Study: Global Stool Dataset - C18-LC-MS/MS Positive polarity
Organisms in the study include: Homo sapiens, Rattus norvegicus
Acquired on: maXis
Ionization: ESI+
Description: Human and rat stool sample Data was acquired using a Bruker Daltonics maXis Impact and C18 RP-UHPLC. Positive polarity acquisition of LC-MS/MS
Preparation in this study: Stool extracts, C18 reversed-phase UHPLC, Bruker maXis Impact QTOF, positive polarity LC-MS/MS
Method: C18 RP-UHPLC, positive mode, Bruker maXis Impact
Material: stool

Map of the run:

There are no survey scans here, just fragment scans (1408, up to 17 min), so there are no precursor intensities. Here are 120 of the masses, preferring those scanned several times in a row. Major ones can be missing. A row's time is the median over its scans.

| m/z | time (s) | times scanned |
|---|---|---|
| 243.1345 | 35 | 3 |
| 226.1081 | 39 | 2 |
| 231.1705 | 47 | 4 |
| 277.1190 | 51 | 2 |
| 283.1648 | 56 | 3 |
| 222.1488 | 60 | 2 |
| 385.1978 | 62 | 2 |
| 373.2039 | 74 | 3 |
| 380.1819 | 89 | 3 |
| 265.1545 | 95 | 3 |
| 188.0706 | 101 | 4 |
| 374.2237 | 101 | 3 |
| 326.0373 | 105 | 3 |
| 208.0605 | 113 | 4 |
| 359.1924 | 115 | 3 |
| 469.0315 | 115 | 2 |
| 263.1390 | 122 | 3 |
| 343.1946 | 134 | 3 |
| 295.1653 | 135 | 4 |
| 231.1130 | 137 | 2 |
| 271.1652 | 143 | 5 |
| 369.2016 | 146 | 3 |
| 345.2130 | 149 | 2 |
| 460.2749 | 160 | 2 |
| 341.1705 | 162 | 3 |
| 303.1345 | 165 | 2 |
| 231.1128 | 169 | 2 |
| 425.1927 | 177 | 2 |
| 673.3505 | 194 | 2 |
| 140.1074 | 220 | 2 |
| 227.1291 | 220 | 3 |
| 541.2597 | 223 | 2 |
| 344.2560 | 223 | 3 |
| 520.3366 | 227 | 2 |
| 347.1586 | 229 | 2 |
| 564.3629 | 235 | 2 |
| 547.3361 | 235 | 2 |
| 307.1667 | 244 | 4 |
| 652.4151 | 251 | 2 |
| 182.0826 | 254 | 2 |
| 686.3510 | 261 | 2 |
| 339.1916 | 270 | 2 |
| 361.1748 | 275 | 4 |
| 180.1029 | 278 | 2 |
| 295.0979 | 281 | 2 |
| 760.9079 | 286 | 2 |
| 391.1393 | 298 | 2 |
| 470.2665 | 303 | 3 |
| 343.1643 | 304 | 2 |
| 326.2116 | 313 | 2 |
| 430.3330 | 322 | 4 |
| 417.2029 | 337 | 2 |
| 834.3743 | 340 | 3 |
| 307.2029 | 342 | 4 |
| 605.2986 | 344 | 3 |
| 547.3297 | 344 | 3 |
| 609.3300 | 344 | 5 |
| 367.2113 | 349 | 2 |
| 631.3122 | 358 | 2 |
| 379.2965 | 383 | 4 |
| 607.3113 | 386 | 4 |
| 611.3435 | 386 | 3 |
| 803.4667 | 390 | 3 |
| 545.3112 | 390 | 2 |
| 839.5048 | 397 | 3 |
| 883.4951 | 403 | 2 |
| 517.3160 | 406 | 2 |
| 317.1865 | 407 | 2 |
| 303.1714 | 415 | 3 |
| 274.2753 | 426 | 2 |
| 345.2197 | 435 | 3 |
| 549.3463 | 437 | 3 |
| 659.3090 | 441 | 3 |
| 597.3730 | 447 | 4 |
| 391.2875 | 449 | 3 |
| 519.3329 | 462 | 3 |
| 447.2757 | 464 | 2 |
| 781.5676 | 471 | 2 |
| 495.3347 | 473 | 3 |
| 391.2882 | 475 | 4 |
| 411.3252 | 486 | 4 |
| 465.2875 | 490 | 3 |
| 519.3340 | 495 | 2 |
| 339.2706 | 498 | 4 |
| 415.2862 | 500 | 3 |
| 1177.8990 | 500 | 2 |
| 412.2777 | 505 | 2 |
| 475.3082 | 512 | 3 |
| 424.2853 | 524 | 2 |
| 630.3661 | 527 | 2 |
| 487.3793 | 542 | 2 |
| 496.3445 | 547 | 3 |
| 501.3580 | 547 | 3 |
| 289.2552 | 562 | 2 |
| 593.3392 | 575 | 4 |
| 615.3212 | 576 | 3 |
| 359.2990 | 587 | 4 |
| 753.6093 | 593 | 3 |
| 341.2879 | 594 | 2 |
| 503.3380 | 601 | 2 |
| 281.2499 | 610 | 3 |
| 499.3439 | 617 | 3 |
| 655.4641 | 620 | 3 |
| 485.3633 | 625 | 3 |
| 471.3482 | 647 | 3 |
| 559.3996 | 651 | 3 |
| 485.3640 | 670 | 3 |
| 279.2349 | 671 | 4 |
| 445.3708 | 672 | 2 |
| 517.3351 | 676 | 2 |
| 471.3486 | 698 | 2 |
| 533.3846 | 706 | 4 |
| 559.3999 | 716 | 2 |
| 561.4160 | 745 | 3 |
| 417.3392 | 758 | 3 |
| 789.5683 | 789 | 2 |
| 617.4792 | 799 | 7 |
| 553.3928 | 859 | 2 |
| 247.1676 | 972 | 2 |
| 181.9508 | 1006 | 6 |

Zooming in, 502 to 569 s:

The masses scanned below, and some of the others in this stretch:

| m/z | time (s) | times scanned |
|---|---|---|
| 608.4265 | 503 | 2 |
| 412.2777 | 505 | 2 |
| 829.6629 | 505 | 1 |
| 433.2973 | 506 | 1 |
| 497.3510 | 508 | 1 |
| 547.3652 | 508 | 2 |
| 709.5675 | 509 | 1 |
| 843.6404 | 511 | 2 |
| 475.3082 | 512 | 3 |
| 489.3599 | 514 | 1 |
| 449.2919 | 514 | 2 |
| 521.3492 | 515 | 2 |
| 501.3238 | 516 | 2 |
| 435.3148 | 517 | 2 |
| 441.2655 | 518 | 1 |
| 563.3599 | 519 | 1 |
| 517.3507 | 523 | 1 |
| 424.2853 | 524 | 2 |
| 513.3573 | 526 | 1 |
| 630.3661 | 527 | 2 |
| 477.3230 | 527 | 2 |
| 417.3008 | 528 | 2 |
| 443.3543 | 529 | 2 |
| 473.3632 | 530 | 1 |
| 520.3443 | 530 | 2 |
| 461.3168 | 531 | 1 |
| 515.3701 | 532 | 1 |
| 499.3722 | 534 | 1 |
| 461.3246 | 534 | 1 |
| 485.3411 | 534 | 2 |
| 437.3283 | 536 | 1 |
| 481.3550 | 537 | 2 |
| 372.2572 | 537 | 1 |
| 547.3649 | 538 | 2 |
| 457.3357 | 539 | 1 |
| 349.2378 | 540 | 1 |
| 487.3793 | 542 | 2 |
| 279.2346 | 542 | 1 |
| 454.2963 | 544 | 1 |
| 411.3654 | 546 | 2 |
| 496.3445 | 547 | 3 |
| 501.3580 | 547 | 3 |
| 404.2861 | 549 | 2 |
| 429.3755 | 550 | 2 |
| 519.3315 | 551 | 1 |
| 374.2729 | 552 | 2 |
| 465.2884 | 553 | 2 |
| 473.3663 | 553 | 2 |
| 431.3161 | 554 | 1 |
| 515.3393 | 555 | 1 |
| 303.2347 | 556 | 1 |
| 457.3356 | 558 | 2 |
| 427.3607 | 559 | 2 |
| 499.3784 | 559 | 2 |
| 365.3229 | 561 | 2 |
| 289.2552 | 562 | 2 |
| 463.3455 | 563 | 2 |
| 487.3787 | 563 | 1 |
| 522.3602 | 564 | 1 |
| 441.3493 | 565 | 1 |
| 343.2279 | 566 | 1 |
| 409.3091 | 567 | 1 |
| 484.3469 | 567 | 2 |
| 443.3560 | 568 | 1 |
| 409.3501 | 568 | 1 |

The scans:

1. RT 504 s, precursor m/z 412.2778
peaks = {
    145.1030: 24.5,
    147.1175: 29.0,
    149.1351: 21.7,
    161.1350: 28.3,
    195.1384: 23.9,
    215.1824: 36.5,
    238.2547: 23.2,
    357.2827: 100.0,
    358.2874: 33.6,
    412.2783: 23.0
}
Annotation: By mass alone: 149.1351 C11H17+. Formula: undetermined. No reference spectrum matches.

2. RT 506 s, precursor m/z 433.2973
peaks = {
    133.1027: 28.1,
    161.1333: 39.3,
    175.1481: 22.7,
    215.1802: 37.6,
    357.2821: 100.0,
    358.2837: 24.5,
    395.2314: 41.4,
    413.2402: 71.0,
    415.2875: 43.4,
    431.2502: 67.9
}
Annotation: Mass differences fit H2O to 415.2875. Formula: undetermined. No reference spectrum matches.

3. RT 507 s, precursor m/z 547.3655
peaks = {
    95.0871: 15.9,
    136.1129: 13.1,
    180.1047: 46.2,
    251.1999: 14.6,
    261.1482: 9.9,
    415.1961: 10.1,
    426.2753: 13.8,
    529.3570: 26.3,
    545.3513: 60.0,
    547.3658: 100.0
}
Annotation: Mass differences fit H2O to 529.3570. By mass alone: 95.0871 C7H11+. Ranked ion formulas (unconfirmed): C27H51N2O9+, score 0.12; C28H55N2O4S2+, score 0.10. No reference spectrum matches.

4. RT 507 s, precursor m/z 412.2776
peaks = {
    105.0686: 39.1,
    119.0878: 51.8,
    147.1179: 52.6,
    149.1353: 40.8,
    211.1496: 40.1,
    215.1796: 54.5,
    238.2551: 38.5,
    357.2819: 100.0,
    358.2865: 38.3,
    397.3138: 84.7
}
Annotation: Formula: undetermined. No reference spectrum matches.

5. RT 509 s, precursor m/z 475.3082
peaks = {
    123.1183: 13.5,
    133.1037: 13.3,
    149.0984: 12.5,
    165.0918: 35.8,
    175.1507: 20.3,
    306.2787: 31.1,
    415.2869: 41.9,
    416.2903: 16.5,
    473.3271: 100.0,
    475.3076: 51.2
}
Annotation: Best ion formula, uncertain: C28H43O6+. (p = 0.68).
Candidates for C28H42O6 [M+H]+, with the chance of each:
Ambruticin, CCC1OC(C(C)=CC(C)C=CC2C(C)C2C=CC2OC(CC(=O)O)CC(O)C2O)CC=C1C 0.46
not listed 0.54
Annotated peaks:
475.3076 = C28H43O6+ precursor
415.2869 = C26H39O4+ (loss of C2H4O2)
175.1507 = C13H19+
165.0918 = C10H13O2+
149.0984 = C10H13O+
133.1037 = C10H13+
123.1183 = C9H15+

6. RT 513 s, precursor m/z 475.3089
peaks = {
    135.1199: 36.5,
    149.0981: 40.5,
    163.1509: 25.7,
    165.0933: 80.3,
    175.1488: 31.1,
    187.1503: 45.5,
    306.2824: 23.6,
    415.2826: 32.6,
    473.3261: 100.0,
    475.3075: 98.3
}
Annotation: Best ion formula, uncertain: C28H43O6+. (p = 0.84).
Candidates for C28H42O6 [M+H]+, with the chance of each:
Ambruticin, CCC1OC(C(C)=CC(C)C=CC2C(C)C2C=CC2OC(CC(=O)O)CC(O)C2O)CC=C1C 0.46
not listed 0.54
Annotated peaks:
475.3075 = C28H43O6+ precursor
415.2826 = C26H39O4+ (loss of C2H4O2)
187.1503 = C14H19+
175.1488 = C13H19+
165.0933 = C10H13O2+
163.1509 = C12H19+
149.0981 = C10H13O+

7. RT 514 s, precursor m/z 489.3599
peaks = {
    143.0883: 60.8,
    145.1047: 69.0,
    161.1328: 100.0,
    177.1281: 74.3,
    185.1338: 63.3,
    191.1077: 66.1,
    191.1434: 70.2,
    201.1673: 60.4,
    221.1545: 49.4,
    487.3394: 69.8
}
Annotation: The ion is C30H49O5+. (p = 0.96).
Annotated peaks:
221.1545 = C14H21O2+
201.1673 = C15H21+
191.1434 = C13H19O+
191.1077 = C12H15O2+
185.1338 = C14H17+
177.1281 = C12H17O+
161.1328 = C12H17+
143.0883 = C11H11+

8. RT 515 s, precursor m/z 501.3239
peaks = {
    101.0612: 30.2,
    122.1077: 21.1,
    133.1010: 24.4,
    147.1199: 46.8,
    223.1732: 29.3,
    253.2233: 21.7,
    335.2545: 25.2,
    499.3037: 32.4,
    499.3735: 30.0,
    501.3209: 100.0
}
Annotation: Best ion formula, uncertain: C30H45O6+.

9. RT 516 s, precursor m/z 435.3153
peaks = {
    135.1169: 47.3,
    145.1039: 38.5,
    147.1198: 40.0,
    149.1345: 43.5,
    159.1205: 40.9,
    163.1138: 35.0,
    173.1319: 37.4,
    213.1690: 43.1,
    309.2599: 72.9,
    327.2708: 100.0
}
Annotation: Best ion formula, uncertain: C26H43O5+. (p = 0.53).
Annotated peaks:
327.2708 = C23H35O+
309.2599 = C23H33+
173.1319 = C13H17+
163.1138 = C11H15O+
149.1345 = C11H17+
145.1039 = C11H13+
135.1169 = C10H15+

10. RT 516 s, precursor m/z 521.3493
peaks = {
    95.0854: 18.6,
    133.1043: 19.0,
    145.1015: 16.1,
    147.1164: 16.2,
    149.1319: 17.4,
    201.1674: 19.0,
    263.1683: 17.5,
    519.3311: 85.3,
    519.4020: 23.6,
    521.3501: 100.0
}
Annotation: Best ion formula, uncertain: C30H49O7+.

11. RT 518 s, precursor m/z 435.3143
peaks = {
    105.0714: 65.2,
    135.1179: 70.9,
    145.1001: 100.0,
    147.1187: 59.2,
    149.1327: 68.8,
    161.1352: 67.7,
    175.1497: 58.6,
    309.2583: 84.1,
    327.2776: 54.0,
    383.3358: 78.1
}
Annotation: Best ion formula, uncertain: C26H43O5+. (p = 0.53).
Candidates for C26H42O5 [M+H]+, with the chance of each:
CC(=O)OC1CC2CC(O)CCC2(C)C2CCC3(C)C(C(C)CCC(=O)O)CCC3C12 0.04
CC(=O)OC1CCC2(C)C(C1)CC(O)C1C2CCC2(C)C(C(C)CCC(=O)O)CCC12 0.03
COCOC1CC2CC(=O)CCC2(C)C2CCC3(C)C(C(C)CCC(=O)O)CCC3C12 0.03
not listed 0.90
Annotated peaks:
309.2583 = C23H33+
175.1497 = C13H19+
161.1352 = C12H17+
149.1327 = C11H17+
147.1187 = C11H15+
135.1179 = C10H15+
105.0714 = C8H9+

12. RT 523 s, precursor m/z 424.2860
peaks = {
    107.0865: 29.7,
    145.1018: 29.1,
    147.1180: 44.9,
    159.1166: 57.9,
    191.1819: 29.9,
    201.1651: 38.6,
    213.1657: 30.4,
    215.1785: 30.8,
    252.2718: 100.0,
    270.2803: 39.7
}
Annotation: Ranked ion formulas (unconfirmed): C27H38NO3+, score 0.49; C20H43NO6P+, score 0.30. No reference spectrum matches.

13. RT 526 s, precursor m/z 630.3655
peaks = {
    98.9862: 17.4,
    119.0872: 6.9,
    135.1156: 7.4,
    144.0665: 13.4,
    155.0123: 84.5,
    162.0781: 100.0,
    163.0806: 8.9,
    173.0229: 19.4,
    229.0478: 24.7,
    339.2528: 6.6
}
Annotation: Ranked ion formulas (unconfirmed): C33H53NNaO9+, score 0.09. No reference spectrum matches.

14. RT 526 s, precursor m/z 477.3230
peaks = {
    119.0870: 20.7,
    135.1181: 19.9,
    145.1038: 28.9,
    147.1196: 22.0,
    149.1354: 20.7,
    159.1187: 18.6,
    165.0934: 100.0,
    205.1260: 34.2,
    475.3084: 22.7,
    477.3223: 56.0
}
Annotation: Best ion formula, uncertain: C28H45O6+. (p = 0.53).
Annotated peaks:
477.3223 = C28H45O6+ precursor
205.1260 = C13H17O2+
165.0934 = C10H13O2+
159.1187 = C12H15+
147.1196 = C11H15+
145.1038 = C11H13+
135.1181 = C10H15+
119.0870 = C9H11+

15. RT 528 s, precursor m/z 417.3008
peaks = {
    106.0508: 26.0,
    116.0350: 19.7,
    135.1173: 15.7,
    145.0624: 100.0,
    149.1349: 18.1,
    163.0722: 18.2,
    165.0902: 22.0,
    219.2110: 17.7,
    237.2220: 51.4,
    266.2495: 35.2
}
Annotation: By mass alone: 149.1349 C11H17+. Ranked ion formulas (unconfirmed): C21H41N2O6+, score 0.44. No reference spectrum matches.

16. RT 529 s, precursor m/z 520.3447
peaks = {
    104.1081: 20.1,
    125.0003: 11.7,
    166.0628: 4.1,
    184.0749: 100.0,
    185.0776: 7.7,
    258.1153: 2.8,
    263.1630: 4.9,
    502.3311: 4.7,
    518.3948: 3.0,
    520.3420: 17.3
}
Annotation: [M+H]+ of LPC 18:2, C26H50NO7P (rule-based lipid annotation).
Annotated peaks:
520.3420 = C26H51NO7P+ precursor
502.3311 = C26H49NO6P+ (loss of H2O)
263.1630 = C16H23O3+
166.0628 = C5H13NO3P+
125.0003 = C2H6O4P+
104.1081 = C5H14NO+

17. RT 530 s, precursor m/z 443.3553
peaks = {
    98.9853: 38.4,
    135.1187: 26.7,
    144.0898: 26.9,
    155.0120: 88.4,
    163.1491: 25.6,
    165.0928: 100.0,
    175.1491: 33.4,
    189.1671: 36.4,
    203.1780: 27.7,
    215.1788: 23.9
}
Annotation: Best ion formula, uncertain: C29H47O3+.

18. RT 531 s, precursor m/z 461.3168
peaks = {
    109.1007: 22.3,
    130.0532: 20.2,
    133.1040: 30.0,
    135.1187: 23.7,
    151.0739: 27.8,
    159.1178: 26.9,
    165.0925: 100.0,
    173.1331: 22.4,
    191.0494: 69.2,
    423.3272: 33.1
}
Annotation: By mass alone: 135.1187 C10H15+. Formula: undetermined. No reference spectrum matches.

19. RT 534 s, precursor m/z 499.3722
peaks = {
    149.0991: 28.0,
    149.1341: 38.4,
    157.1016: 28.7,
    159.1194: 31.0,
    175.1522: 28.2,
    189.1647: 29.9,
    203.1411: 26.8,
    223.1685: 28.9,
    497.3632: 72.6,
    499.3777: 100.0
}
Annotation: By mass alone: 149.1341 C11H17+. Formula: undetermined. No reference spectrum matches.

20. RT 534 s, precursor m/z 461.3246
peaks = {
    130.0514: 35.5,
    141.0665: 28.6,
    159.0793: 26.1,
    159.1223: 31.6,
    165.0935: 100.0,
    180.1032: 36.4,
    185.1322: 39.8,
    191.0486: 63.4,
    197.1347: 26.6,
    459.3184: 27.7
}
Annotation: Formula: undetermined. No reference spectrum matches.

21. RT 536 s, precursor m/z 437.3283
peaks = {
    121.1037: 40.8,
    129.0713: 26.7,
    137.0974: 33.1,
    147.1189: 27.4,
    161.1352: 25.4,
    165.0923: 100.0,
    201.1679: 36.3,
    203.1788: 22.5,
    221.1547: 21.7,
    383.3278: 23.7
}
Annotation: By mass alone: 121.1037 C9H13+. Formula: undetermined. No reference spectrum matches.

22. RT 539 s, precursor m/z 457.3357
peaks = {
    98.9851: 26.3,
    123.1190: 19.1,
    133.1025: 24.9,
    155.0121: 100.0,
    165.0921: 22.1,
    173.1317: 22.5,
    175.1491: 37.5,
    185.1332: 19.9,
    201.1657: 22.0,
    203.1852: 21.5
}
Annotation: The ion is C29H45O4+. This scan alone may not settle the call. (p = 0.93).
Candidates for C29H44O4 [M+H]+, with the chance of each:
CC(=CCCC(C)=CCCC1(C)CCc2c(C)c(O)c(C)c(C)c2O1)CCC=C(CO)CO 0.11
not listed 0.89
Annotated peaks:
201.1657 = C15H21+
185.1332 = C14H17+
175.1491 = C13H19+
173.1317 = C13H17+
165.0921 = C10H13O2+
133.1025 = C10H13+
123.1190 = C9H15+

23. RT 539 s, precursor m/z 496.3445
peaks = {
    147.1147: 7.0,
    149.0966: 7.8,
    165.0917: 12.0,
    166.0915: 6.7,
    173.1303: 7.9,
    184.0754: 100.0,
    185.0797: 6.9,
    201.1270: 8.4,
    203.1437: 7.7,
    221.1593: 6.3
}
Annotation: Best ion formula, uncertain: C24H51NO7P+. (p = 0.80).
Annotated peaks:
203.1437 = C14H19O+
201.1270 = C14H17O+
165.0917 = C10H13O2+
149.0966 = C10H13O+

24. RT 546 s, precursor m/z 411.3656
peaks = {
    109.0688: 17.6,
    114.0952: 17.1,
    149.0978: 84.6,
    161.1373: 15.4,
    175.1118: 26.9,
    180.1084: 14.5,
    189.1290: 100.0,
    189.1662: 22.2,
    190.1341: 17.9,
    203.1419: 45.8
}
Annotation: Best ion formula, uncertain: C29H47O+. (p = 0.55).
Annotated peaks:
203.1419 = C14H19O+
189.1662 = C14H21+
189.1290 = C13H17O+
175.1118 = C12H15O+
149.0978 = C10H13O+

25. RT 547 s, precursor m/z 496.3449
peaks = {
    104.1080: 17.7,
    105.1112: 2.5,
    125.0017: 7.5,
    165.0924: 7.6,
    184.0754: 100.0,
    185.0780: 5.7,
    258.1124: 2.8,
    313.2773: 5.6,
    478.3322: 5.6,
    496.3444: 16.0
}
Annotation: Lipid: LPC 16:0 (C24H50NO7P, [M+H]+).
Annotated peaks:
496.3444 = C24H51NO7P+ precursor
478.3322 = C24H49NO6P+ (loss of H2O)
313.2773 = C19H37O3+
165.0924 = C10H13O2+
125.0017 = C2H6O4P+
104.1080 = C5H14NO+

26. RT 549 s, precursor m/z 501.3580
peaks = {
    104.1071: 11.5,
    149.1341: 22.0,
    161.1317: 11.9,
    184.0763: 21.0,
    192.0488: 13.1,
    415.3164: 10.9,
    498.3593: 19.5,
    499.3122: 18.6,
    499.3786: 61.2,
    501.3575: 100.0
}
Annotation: By mass alone: 149.1341 C11H17+, 104.1071 C5H14NO+. Commonly read as 104.1071 (choline), though other structures fit. Formula: undetermined. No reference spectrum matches.

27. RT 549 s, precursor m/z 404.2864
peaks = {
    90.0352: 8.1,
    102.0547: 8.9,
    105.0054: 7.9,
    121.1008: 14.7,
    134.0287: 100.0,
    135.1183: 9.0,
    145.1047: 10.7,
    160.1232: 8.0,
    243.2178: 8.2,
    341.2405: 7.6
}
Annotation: Ranked ion formulas (unconfirmed): C21H42NO4S+, score 0.55. Top candidate: [M+H]+ of C21H41NO4S. Assuming C21H42NO4S+: assigned product ions: 243.2178 C15H31S+, 145.1047 C8H17S+, 135.1183 C10H15+, 134.0287 C4H8NO2S+, 121.1008 C9H13+, 102.0547 C4H8NO2+, 90.0352 C6H4N+. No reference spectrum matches.

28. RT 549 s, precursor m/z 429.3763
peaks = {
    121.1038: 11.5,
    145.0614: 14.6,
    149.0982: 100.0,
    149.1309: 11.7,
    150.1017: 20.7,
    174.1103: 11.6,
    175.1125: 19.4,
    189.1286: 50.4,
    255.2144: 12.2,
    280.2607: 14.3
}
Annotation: Best ion formula, uncertain: C29H49O2+. (p = 0.80).
Annotated peaks:
255.2144 = C19H27+
189.1286 = C13H17O+
175.1125 = C12H15O+
149.0982 = C10H13O+
121.1038 = C9H13+

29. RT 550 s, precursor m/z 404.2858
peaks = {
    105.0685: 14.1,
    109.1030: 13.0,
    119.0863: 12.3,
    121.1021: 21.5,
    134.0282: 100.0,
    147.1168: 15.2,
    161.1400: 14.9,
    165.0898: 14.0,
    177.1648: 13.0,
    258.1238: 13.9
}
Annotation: By mass alone: 161.1400 C6H17N4O+, 109.1030 C8H13+. Formula: undetermined. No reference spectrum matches.

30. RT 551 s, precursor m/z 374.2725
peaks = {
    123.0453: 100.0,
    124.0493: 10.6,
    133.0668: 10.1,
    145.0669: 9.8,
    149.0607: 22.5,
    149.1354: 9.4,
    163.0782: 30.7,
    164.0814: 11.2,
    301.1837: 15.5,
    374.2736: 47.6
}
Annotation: The ion is C23H36NO3+. (p = 1.00). Likely class: Phenols.
Annotated peaks:
374.2736 = C23H36NO3+ precursor
301.1837 = C19H25O3+ (loss of C4H11N)
163.0782 = C10H11O2+
149.0607 = C9H9O2+
145.0669 = C10H9O+
133.0668 = C9H9O+
123.0453 = C7H7O2+

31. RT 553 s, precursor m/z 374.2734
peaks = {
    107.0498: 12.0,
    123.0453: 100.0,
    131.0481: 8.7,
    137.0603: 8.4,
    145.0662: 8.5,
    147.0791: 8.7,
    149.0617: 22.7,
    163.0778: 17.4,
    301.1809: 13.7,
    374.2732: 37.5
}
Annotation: The ion is C23H36NO3+. (p = 1.00). Likely class: Phenols.
Annotated peaks:
374.2732 = C23H36NO3+ precursor
301.1809 = C19H25O3+ (loss of C4H11N)
163.0778 = C10H11O2+
149.0617 = C9H9O2+
145.0662 = C10H9O+
137.0603 = C8H9O2+
131.0481 = C9H7O+
123.0453 = C7H7O2+
107.0498 = C7H7O+

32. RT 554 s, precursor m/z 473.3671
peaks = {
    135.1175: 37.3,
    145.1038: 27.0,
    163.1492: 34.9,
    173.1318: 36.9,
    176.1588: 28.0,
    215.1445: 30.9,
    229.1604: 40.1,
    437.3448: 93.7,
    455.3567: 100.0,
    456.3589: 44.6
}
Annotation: The ion is C30H49O4+. (p = 0.99).
Annotated peaks:
455.3567 = C30H47O3+ (loss of H2O)
437.3448 = C30H45O2+ (loss of 2 H2O)
229.1604 = C16H21O+
215.1445 = C15H19O+
173.1318 = C13H17+
163.1492 = C12H19+
145.1038 = C11H13+
135.1175 = C10H15+

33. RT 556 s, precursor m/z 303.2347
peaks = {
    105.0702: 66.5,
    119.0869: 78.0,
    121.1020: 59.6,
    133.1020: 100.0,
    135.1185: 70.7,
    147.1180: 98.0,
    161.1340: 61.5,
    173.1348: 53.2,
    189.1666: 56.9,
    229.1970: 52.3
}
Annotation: The ion is C20H31O2+. (p = 1.00).
Annotated peaks:
229.1970 = C17H25+ (loss of C3H6O2)
189.1666 = C14H21+
173.1348 = C13H17+
161.1340 = C12H17+
147.1180 = C11H15+
135.1185 = C10H15+
133.1020 = C10H13+
121.1020 = C9H13+
119.0869 = C9H11+
105.0702 = C8H9+

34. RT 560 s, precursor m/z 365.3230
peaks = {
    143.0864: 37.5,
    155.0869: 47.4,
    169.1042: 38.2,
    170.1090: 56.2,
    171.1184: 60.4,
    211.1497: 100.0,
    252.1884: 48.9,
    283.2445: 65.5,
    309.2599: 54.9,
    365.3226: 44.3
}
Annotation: Best ion formula, uncertain: C27H41+. (p = 0.75).
Candidates, with the chance of each:
Cc1cc2c(c3c1C(C(C)CCCC(C)C)CC3)CCC1CC(O)CCC21C as [M+H-H2O]+ 0.09
Cc1c2c(cc3c1CCC1(C)C3CCC1C(C)CCCC(C)C)C=CCC2 as [M+H]+ 0.05
not listed 0.86
Annotated peaks:
365.3226 = C27H41+ precursor
309.2599 = C23H33+ (loss of C4H8)
283.2445 = C21H31+ (loss of C6H10)
211.1497 = C16H19+
171.1184 = C13H15+
169.1042 = C13H13+
155.0869 = C12H11+
143.0864 = C11H11+

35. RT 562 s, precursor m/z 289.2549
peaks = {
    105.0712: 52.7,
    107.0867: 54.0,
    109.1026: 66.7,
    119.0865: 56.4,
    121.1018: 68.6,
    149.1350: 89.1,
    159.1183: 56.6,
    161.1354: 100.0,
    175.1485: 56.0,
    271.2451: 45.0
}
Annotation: The ion is C20H33O+. (p = 1.00).
Annotated peaks:
271.2451 = C20H31+ (loss of H2O)
175.1485 = C13H19+
161.1354 = C12H17+
159.1183 = C12H15+
149.1350 = C11H17+
121.1018 = C9H13+
119.0865 = C9H11+
109.1026 = C8H13+
107.0867 = C8H11+
105.0712 = C8H9+

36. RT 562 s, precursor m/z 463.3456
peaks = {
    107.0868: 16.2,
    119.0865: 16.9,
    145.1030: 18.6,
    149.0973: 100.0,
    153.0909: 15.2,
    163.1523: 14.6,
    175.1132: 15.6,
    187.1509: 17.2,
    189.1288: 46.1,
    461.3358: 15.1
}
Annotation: Best ion formula, uncertain: C28H47O5+. (p = 0.53).
Candidates for C28H46O5 [M+H]+, with the chance of each:
Hippuristanol, CC1CC2(OC3CC4C5CCC6CC(O)CCC6(C)C5C(O)CC4(C)C3C2(C)O)OC1(C)C 0.15
not listed 0.85
Annotated peaks:
189.1288 = C13H17O+
187.1509 = C14H19+
175.1132 = C12H15O+
153.0909 = C9H13O2+
149.0973 = C10H13O+
145.1030 = C11H13+
119.0865 = C9H11+
107.0868 = C8H11+

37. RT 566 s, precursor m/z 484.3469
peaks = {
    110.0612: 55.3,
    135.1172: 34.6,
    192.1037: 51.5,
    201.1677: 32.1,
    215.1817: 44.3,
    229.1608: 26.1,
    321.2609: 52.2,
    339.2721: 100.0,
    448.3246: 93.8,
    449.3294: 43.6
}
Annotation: The ion is C30H46NO4+. (p = 1.00). Likely class: Steroids and steroid derivatives.
Annotated peaks:
448.3246 = C30H42NO2+ (loss of 2 H2O)
339.2721 = C24H35O+
321.2609 = C24H33+
229.1608 = C16H21O+
215.1817 = C16H23+
192.1037 = C11H14NO2+
135.1172 = C10H15+
110.0612 = C6H8NO+

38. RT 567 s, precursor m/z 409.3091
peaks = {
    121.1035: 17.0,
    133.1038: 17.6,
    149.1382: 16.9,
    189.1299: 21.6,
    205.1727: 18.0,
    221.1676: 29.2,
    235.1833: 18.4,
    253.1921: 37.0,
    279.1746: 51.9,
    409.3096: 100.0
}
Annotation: Ranked ion formulas (unconfirmed): C23H41N2O4+, score 0.79. Top candidate: [M+H]+ of C23H40N2O4. Assuming C23H41N2O4+: fragments: 279.1746 C15H23N2O3+, 253.1921 C14H25N2O2+, 235.1833 C14H23N2O+, 221.1676 C13H21N2O+, 205.1727 C13H21N2+, 189.1299 C13H17O+, 133.1038 C10H13+, 121.1035 C9H13+. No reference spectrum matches.

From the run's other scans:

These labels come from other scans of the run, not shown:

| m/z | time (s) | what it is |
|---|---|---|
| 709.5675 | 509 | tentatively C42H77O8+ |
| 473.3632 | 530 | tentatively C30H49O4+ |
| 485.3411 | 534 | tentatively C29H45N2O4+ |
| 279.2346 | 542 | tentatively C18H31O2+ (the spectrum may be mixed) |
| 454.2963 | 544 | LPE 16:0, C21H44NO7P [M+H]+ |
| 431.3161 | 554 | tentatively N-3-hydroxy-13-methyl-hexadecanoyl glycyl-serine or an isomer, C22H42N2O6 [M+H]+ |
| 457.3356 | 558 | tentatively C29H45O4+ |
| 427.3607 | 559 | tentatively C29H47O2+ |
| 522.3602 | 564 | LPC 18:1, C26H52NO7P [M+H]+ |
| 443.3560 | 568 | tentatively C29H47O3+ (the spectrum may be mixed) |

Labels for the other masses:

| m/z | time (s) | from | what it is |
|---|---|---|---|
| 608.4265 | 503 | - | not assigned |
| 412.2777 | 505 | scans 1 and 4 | not assigned |
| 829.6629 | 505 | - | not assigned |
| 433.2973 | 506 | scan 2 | not assigned |
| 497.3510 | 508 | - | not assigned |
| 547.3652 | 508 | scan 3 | not assigned |
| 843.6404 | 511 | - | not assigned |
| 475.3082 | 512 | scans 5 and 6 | tentatively C28H43O6+ |
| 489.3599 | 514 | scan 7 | C30H49O5+ |
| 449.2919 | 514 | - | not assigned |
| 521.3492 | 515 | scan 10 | tentatively C30H49O7+ |
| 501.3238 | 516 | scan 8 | tentatively C30H45O6+ |
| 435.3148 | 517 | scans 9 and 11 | tentatively C26H43O5+ |
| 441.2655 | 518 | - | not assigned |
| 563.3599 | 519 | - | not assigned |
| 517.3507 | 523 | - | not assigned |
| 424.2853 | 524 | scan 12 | not assigned |
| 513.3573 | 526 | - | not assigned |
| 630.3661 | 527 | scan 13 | not assigned |
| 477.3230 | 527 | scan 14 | tentatively C28H45O6+ |
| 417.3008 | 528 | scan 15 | not assigned |
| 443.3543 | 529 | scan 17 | tentatively C29H47O3+ |
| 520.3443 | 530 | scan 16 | LPC 18:2, C26H50NO7P [M+H]+ |
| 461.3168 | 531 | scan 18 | not assigned |
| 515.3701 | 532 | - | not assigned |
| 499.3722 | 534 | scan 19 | not assigned |
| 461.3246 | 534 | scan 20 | not assigned |
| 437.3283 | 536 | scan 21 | not assigned |
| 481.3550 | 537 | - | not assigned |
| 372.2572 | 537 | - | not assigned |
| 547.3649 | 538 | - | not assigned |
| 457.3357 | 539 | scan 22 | probably C29H45O4+ |
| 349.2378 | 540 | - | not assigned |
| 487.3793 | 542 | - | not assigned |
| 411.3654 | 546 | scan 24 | tentatively C29H47O+ |
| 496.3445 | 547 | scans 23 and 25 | LPC 16:0, C24H50NO7P [M+H]+ |
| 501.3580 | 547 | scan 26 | not assigned |
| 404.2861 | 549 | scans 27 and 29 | not assigned |
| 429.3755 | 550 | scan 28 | tentatively C29H49O2+ |
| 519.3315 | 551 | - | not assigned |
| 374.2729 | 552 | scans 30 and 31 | C23H36NO3+ |
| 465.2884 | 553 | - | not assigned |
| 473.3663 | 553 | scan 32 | C30H49O4+ |
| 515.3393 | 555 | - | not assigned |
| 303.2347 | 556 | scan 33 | C20H31O2+ |
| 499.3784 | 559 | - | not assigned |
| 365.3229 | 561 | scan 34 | tentatively C27H41+ |
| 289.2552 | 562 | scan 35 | C20H33O+ |
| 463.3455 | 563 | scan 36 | tentatively C28H47O5+ |
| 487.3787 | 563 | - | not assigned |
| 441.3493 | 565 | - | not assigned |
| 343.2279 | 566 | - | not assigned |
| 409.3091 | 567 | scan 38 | not assigned |
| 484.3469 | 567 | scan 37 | C30H46NO4+ |
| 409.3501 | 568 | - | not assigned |